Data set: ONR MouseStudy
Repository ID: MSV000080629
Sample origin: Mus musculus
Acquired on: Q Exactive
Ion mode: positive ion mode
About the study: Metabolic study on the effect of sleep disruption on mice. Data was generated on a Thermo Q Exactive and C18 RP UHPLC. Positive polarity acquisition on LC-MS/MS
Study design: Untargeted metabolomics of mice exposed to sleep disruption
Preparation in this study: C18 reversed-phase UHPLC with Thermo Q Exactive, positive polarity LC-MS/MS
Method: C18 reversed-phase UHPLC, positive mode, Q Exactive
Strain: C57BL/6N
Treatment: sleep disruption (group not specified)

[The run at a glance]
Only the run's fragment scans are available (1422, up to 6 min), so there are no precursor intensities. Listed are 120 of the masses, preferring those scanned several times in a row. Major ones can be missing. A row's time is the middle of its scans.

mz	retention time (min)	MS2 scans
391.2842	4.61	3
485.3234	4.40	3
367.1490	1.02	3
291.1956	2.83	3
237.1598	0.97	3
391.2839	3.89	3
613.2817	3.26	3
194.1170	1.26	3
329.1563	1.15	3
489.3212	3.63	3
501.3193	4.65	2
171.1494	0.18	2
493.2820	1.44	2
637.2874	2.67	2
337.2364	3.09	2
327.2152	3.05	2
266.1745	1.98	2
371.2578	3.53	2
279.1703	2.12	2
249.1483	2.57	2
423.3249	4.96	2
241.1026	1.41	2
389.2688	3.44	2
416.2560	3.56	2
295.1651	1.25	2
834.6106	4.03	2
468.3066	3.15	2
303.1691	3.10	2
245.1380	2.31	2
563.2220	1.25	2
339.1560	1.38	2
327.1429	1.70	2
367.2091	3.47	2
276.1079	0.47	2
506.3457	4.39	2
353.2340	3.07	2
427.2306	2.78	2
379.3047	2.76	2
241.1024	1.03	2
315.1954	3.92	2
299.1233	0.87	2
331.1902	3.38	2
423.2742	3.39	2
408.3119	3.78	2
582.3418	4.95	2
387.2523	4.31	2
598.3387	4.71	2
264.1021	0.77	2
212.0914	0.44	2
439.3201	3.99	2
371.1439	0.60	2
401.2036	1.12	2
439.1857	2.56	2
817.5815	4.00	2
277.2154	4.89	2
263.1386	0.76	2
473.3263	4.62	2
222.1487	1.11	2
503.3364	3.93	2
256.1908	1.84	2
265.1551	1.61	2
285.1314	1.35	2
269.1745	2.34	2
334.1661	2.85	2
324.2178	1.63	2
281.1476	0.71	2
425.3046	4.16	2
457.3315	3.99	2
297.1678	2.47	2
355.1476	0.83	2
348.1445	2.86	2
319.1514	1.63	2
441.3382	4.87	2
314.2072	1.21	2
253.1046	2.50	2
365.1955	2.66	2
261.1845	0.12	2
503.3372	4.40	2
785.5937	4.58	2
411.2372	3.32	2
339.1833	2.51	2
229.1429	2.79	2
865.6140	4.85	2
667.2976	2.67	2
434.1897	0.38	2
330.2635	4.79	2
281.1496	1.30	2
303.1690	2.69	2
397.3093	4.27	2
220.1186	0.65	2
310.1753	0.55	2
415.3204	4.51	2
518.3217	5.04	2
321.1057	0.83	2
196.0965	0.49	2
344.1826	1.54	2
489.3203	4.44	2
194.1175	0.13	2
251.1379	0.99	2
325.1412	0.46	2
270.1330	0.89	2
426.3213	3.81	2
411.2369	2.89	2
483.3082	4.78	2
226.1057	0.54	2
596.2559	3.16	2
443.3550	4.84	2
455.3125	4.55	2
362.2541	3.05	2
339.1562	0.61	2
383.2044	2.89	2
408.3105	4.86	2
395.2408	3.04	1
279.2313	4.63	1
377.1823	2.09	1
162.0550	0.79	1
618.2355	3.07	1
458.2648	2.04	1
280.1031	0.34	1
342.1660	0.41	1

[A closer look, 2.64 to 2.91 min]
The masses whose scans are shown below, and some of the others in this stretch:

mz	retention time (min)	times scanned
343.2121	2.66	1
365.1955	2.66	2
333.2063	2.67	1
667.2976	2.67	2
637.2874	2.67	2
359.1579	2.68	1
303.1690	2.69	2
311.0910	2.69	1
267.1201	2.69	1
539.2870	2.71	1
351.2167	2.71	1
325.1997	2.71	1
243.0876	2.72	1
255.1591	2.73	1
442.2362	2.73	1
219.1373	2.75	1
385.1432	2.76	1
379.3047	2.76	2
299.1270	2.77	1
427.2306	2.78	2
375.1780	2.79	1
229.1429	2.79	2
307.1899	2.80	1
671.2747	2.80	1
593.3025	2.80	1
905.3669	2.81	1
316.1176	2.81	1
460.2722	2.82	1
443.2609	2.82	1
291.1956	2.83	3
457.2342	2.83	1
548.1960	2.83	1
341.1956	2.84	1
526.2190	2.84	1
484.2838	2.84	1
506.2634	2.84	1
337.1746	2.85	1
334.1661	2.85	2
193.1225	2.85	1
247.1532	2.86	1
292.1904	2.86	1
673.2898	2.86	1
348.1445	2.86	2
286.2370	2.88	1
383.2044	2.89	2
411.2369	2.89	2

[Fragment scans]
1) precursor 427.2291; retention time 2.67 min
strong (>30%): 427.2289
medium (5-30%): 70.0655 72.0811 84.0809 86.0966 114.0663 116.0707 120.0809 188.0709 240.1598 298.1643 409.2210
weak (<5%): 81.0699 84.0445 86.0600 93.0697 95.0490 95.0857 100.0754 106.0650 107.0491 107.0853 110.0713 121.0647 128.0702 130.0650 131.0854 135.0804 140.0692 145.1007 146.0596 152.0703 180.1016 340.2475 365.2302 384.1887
Fragments with one fitting formula: 145.1007 C11H13+, 131.0854 C10H11+, 130.0650 C9H8N+, 120.0809 C8H10N+, 116.0707 C5H10NO2+, 107.0853 C8H11+, 106.0650 C7H8N+, 95.0857 C7H11+, 93.0697 C7H9+, 86.0966 C5H12N+, 86.0600 C4H8NO+, 84.0809 C5H10N+, 84.0445 C4H6NO+, 81.0699 C6H9+, 72.0811 C4H10N+, 70.0655 C4H8N+.

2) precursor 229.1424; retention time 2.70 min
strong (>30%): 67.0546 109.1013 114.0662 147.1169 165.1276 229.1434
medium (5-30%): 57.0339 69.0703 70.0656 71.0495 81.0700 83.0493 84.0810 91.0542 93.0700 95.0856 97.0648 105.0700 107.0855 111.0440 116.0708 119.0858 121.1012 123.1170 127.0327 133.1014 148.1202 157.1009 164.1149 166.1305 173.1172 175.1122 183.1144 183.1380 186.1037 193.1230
Losses from the precursor: CH2O2 to 183.1380, CH2O2 + H2O to 165.1276. Fragments with one fitting formula: 165.1276 C11H17O+, 123.1170 C9H15+, 109.1013 C8H13+, 107.0855 C8H11+, 95.0856 C7H11+, 93.0700 C7H9+, 84.0810 C5H10N+, 83.0493 C5H7O+, 81.0700 C6H9+, 71.0495 C4H7O+, 70.0656 C4H8N+, 69.0703 C5H9+, 67.0546 C5H7+, 57.0339 C3H5O+.

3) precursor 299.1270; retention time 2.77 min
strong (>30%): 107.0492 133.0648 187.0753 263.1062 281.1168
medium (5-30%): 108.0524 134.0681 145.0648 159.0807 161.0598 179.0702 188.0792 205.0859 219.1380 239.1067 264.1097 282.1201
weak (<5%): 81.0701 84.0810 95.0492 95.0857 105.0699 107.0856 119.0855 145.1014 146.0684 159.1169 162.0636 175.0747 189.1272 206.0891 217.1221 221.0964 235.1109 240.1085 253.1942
Tentative: Enterolactone (C18H18O4, [M+H]+), c1(CC2C(=O)OCC2Cc2cccc(O)c2)cccc(O)c1, or a close isomer. Compound class: Furanoid lignans.
Peak assignments: 107.0492 = C7H7O+ (C11H12O3 lost); 133.0648 = C9H9O+ (C9H10O3 lost); 145.0648 = C10H9O+ (C8H10O3 lost); 159.0807 = C11H11O+ (C7H8O3 lost); 161.0598 = C10H9O2+ (C8H10O2 lost); 179.0702 = C10H11O3+ (C8H8O lost); 187.0753 = C12H11O2+ (C6H8O2 lost); 205.0859 = C12H13O3+ (C6H6O lost); 235.1109 = C17H15O+ (CH2O2 + H2O lost); 239.1067 = C16H15O2+ (C2H4O2 lost); 263.1062 = C18H15O2+ (2 H2O lost); 281.1168 = C18H17O3+ (H2O lost)

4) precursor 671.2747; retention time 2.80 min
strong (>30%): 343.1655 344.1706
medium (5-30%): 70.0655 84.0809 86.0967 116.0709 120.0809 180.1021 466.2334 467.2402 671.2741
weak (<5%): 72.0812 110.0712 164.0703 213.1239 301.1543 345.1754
Fragments with one fitting formula: 120.0809 C8H10N+, 116.0709 C5H10NO2+, 86.0967 C5H12N+, 84.0809 C5H10N+, 70.0655 C4H8N+.

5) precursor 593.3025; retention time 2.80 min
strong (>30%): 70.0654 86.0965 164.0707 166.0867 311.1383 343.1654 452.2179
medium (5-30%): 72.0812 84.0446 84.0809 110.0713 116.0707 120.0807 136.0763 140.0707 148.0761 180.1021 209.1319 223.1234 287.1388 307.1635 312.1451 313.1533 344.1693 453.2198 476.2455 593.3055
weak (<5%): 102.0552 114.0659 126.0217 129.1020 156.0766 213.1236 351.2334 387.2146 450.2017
Fragments with one fitting formula: 136.0763 C8H10NO+, 120.0807 C8H10N+, 116.0707 C5H10NO2+, 86.0965 C5H12N+, 84.0809 C5H10N+, 84.0446 C4H6NO+, 72.0812 C4H10N+, 70.0654 C4H8N+.

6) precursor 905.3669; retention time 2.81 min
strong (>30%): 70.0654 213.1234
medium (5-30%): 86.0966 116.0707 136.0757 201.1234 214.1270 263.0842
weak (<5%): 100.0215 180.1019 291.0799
Fragments with one fitting formula: 116.0707 C5H10NO2+, 86.0966 C5H12N+, 70.0654 C4H8N+.

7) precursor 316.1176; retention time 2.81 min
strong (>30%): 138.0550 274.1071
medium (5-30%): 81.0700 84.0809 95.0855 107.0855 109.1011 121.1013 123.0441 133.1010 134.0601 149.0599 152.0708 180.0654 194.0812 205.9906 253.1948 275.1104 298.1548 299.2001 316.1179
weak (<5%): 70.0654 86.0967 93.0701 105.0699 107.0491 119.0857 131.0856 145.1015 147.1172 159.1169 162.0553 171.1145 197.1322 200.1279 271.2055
Likely formula C17H17NO5 ([M+H]+, ion C17H18NO5+). Estimated probability 0.77.
Peak assignments: 81.0700 = C6H9+; 84.0809 = C5H10N+; 86.0967 = C5H12N+; 95.0855 = C7H11+; 105.0699 = C8H9+; 107.0491 = C7H7O+; 107.0855 = C8H11+; 109.1011 = C8H13+; 119.0857 = C9H11+ (C8H7NO5 lost); 123.0441 = C7H7O2+ (C10H11NO3 lost); 131.0856 = C10H11+ (C7H7NO5 lost); 134.0601 = C8H8NO+ (C9H10O4 lost); 138.0550 = C7H8NO2+ (C10H10O3 lost); 145.1015 = C11H13+ (C6H5NO5 lost); 149.0599 = C9H9O2+ (C8H9NO3 lost); 152.0708 = C8H10NO2+ (C9H8O3 lost); 159.1169 = C12H15+ (C5H3NO5 lost); 180.0654 = C9H10NO3+ (C8H8O2 lost); 194.0812 = C10H12NO3+ (C7H6O2 lost); 274.1071 = C15H16NO4+ (C2H2O lost); 316.1179 = C17H18NO5+ (precursor)

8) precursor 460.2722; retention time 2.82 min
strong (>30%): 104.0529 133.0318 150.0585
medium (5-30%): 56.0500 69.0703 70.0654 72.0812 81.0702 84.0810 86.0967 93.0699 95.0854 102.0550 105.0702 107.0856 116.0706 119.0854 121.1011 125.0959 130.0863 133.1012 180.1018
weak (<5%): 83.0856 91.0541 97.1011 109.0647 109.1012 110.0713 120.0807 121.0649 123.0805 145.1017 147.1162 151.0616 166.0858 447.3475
Best ion formula, uncertain: C23H42NO6S+. Estimated probability 0.76.
Peak assignments: 56.0500 = C3H6N+; 69.0703 = C5H9+; 70.0654 = C4H8N+; 72.0812 = C4H10N+; 81.0702 = C6H9+; 83.0856 = C6H11+; 84.0810 = C5H10N+; 86.0967 = C5H12N+; 91.0541 = C7H7+; 93.0699 = C7H9+; 95.0854 = C7H11+; 97.1011 = C7H13+; 102.0550 = C4H8NO2+; 104.0529 = C4H10NS+; 105.0702 = C8H9+; 107.0856 = C8H11+; 109.1012 = C8H13+; 116.0706 = C5H10NO2+; 119.0854 = C9H11+; 120.0807 = C8H10N+; 121.0649 = C8H9O+; 123.0805 = C8H11O+; 125.0959 = C8H13O+; 130.0863 = C6H12NO2+; 133.0318 = C5H9O2S+; 145.1017 = C11H13+; 147.1162 = C11H15+; 150.0585 = C5H12NO2S+; 166.0858 = C9H12NO2+; 180.1018 = C10H14NO2+

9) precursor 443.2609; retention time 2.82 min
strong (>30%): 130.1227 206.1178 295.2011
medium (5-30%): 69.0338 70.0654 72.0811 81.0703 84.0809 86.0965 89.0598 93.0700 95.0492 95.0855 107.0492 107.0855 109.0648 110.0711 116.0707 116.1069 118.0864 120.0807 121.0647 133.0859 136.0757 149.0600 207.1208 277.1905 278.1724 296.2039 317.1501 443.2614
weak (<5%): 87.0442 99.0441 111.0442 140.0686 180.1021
Fragments with one fitting formula: 120.0807 C8H10N+, 118.0864 C5H12NO2+, 116.0707 C5H10NO2+, 110.0711 C5H8N3+, 107.0855 C8H11+, 95.0855 C7H11+, 93.0700 C7H9+, 89.0598 C4H9O2+, 86.0965 C5H12N+, 84.0809 C5H10N+, 81.0703 C6H9+, 72.0811 C4H10N+, 70.0654 C4H8N+, 69.0338 C4H5O+. Ranked ion formulas (unconfirmed): C19H35N6O6+ 0.10.

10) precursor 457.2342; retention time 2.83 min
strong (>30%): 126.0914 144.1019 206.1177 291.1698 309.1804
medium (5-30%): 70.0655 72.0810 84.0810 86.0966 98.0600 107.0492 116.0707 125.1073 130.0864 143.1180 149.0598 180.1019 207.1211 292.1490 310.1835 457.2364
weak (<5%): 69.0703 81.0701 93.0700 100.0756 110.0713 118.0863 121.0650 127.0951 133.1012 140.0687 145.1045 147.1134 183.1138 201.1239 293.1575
Best ion formula, uncertain: C25H33N2O6+. Estimated probability 0.50.
Candidates for C25H32N2O6 [M+H]+, with the chance of each: 0.12 O=C(O)CCCN(CCCNC(=O)CCc1ccc(O)cc1)C(=O)CCc1ccc(O)cc1 (in silico); 0.88 something else
Peak assignments: 70.0655 = C4H8N+; 72.0810 = C4H10N+; 81.0701 = C6H9+; 84.0810 = C5H10N+; 86.0966 = C5H12N+; 98.0600 = C5H8NO+; 107.0492 = C7H7O+; 116.0707 = C5H10NO2+; 125.1073 = C7H13N2+; 126.0914 = C7H12NO+; 130.0864 = C6H12NO2+; 143.1180 = C7H15N2O+; 144.1019 = C7H14NO2+; 149.0598 = C9H9O2+; 180.1019 = C10H14NO2+; 206.1177 = C12H16NO2+; 291.1698 = C16H23N2O3+ (C9H10O3 lost); 309.1804 = C16H25N2O4+ (C9H8O2 lost); 457.2364 = C25H33N2O6+ (precursor)

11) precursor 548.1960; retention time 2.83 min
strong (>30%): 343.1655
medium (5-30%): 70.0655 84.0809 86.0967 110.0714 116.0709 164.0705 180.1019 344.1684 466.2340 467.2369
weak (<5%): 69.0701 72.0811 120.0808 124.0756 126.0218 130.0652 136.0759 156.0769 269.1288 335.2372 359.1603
Fragments with one fitting formula: 116.0709 C5H10NO2+, 86.0967 C5H12N+, 84.0809 C5H10N+, 70.0655 C4H8N+.

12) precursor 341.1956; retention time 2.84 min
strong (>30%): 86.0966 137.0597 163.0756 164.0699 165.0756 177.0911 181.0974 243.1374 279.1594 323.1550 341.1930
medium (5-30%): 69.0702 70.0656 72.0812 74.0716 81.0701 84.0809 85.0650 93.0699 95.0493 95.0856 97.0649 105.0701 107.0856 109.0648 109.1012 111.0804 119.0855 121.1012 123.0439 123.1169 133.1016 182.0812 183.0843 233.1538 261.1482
Fragments with one fitting formula: 123.1169 C9H15+, 119.0855 C9H11+, 109.1012 C8H13+, 107.0856 C8H11+, 105.0701 C8H9+, 97.0649 C6H9O+, 95.0856 C7H11+, 93.0699 C7H9+, 86.0966 C5H12N+, 85.0650 C5H9O+, 84.0809 C5H10N+, 81.0701 C6H9+, 74.0716 C2H8N3+, 72.0812 C4H10N+, 70.0656 C4H8N+, 69.0702 C5H9+.

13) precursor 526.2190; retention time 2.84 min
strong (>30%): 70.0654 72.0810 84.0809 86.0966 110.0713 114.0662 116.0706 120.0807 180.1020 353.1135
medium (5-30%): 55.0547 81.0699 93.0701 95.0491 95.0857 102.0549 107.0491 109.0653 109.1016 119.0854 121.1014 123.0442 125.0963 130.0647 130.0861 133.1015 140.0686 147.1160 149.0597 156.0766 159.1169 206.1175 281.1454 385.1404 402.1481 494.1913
Fragments with one fitting formula: 159.1169 C12H15+, 147.1160 C11H15+, 130.0647 C9H8N+, 125.0963 C8H13O+, 123.0442 C7H7O2+, 120.0807 C8H10N+, 119.0854 C9H11+, 116.0706 C5H10NO2+, 109.1016 C8H13+, 109.0653 C7H9O+, 102.0549 C4H8NO2+, 95.0857 C7H11+, 93.0701 C7H9+, 86.0966 C5H12N+, 84.0809 C5H10N+, 81.0699 C6H9+, 72.0810 C4H10N+, 70.0654 C4H8N+, 55.0547 C4H7+.

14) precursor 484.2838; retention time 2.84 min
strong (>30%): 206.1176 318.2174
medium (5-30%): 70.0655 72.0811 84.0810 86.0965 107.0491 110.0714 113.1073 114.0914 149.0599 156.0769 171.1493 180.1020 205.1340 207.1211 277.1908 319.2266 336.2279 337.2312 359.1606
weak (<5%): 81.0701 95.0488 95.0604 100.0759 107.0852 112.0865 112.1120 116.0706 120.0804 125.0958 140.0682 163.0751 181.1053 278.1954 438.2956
Fragments with one fitting formula: 113.1073 C6H13N2+, 86.0965 C5H12N+, 84.0810 C5H10N+, 72.0811 C4H10N+, 70.0655 C4H8N+. Ranked ion formulas (unconfirmed): C24H42N3O5S+ 0.20.

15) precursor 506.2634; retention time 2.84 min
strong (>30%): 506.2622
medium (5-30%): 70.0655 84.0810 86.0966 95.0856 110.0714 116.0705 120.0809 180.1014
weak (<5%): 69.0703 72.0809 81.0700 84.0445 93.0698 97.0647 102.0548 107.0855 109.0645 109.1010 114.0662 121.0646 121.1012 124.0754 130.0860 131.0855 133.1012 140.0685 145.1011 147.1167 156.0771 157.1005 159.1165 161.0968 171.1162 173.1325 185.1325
Fragments with one fitting formula: 173.1325 C13H17+, 171.1162 C13H15+, 159.1165 C12H15+, 157.1005 C12H13+, 147.1167 C11H15+, 145.1011 C11H13+, 131.0855 C10H11+, 120.0809 C8H10N+, 116.0705 C5H10NO2+, 109.1010 C8H13+, 107.0855 C8H11+, 102.0548 C4H8NO2+, 95.0856 C7H11+, 93.0698 C7H9+, 86.0966 C5H12N+, 84.0810 C5H10N+, 84.0445 C4H6NO+, 81.0700 C6H9+, 72.0809 C4H10N+, 70.0655 C4H8N+, 69.0703 C5H9+.

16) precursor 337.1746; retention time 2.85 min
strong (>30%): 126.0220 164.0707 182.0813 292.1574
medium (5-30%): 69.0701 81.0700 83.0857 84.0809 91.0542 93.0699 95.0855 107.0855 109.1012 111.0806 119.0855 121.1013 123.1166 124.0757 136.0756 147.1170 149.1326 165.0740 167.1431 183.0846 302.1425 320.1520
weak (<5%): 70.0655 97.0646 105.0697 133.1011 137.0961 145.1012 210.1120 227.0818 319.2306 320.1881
Best ion formula, uncertain: C17H25N2O5+. A better scan would help confirm this. Estimated probability 0.69.
Peak assignments: 69.0701 = C5H9+; 70.0655 = C4H8N+; 81.0700 = C6H9+; 83.0857 = C6H11+; 84.0809 = C5H10N+; 91.0542 = C7H7+; 93.0699 = C7H9+; 95.0855 = C7H11+; 107.0855 = C8H11+; 109.1012 = C8H13+; 111.0806 = C7H11O+; 119.0855 = C9H11+; 123.1166 = C9H15+; 124.0757 = C7H10NO+; 136.0756 = C8H10NO+; 137.0961 = C9H13O+; 147.1170 = C11H15+ (C6H10N2O5 lost); 149.1326 = C11H17+ (C6H8N2O5 lost); 164.0707 = C9H10NO2+ (C8H15NO3 lost); 167.1431 = C11H19O+ (C6H6N2O4 lost); 182.0813 = C9H12NO3+ (C8H13NO2 lost)

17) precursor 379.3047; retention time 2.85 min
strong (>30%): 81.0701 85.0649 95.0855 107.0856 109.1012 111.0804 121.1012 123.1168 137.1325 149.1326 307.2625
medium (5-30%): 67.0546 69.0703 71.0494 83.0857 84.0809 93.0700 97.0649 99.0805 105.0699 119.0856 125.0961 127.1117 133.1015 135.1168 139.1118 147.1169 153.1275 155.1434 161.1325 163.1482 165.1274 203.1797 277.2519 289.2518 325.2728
Losses from the precursor: 3 H2O to 325.2728. Fragments with one fitting formula: 163.1482 C12H19+, 161.1325 C12H17+, 155.1434 C10H19O+, 149.1326 C11H17+, 147.1169 C11H15+, 137.1325 C10H17+, 135.1168 C10H15+, 123.1168 C9H15+, 119.0856 C9H11+, 109.1012 C8H13+, 107.0856 C8H11+, 105.0699 C8H9+, 95.0855 C7H11+, 93.0700 C7H9+, 84.0809 C5H10N+, 83.0857 C6H11+, 81.0701 C6H9+, 71.0494 C4H7O+, 69.0703 C5H9+, 67.0546 C5H7+.

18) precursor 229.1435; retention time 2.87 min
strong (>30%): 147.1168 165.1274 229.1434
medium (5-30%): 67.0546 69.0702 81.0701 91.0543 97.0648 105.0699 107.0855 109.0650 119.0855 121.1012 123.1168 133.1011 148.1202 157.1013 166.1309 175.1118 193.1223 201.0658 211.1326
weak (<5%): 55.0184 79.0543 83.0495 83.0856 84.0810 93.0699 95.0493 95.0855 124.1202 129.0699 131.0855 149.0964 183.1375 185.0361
Tentative: FA 12:2;O2 (C12H20O4, [M+H]+). Compound class: fatty acid.
Peak assignments: 55.0184 = C3H3O+ (C9H18O3 lost); 67.0546 = C5H7+ (C7H14O4 lost); 69.0702 = C5H9+ (C7H12O4 lost); 79.0543 = C6H7+ (C6H14O4 lost); 81.0701 = C6H9+ (C6H12O4 lost); 83.0495 = C5H7O+ (C7H14O3 lost); 83.0856 = C6H11+ (C6H10O4 lost); 91.0543 = C7H7+; 93.0699 = C7H9+ (C5H12O4 lost); 95.0493 = C6H7O+ (C6H14O3 lost); 95.0855 = C7H11+ (C5H10O4 lost); 97.0648 = C6H9O+ (C6H12O3 lost); 105.0699 = C8H9+; 107.0855 = C8H11+ (C4H10O4 lost); 109.0650 = C7H9O+ (C5H12O3 lost); 119.0855 = C9H11+; 123.1168 = C9H15+ (C3H6O4 lost); 129.0699 = C10H9+; 147.1168 = C11H15+; 157.1013 = C12H13+; 165.1274 = C11H17O+ (CH2O2 + H2O lost); 175.1118 = C12H15O+ (3 H2O lost); 183.1375 = C11H19O2+ (CH2O2 lost); 193.1223 = C12H17O2+ (2 H2O lost); 229.1434 = C12H21O4+ (precursor)

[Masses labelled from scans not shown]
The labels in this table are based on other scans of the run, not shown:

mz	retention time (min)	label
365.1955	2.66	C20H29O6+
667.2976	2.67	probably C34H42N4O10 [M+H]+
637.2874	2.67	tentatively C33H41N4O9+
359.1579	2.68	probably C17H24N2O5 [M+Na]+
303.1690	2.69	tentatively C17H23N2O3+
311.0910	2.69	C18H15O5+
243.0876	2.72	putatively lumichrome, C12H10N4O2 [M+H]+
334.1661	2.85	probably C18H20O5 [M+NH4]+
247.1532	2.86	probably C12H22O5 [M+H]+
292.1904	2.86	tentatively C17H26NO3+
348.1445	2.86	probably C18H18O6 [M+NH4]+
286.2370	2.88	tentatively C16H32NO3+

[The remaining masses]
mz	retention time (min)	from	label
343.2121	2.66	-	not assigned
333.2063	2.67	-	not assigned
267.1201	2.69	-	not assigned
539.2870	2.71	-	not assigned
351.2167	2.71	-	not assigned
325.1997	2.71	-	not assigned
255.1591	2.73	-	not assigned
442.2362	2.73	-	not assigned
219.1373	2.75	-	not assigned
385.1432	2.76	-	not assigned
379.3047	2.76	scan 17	not assigned
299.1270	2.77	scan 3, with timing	tentatively Enterolactone or an isomer, C18H18O4 [M+H]+, though it may just be [M+H-H2O]+ of the molecule that gives 334.1661 (C18H20O5)
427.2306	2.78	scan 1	not assigned
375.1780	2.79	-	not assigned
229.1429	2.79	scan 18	tentatively FA 12:2;O2 or an isomer, C12H20O4 [M+H]+
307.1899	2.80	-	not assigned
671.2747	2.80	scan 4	not assigned
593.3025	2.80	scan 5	not assigned
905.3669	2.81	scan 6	not assigned
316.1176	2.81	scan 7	probably C17H17NO5 [M+H]+
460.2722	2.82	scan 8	tentatively C23H42NO6S+
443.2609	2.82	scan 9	not assigned
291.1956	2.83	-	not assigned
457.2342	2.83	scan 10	tentatively C25H33N2O6+
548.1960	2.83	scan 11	not assigned
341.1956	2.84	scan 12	not assigned
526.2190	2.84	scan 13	not assigned
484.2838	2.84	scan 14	not assigned
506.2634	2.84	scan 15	not assigned
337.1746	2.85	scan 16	tentatively C17H25N2O5+
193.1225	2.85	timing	probably [M+H-2H2O]+ of the molecule that gives 229.1429 (tentatively FA 12:2;O2 or an isomer)
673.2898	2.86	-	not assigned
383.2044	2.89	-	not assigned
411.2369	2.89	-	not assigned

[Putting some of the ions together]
- At 2.79 min, 2 masses probably come from one molecule, tentatively FA 12:2;O2 or an isomer (C12H20O4): 229.1429 [M+H]+ and 193.1225 [M+H-2H2O]+.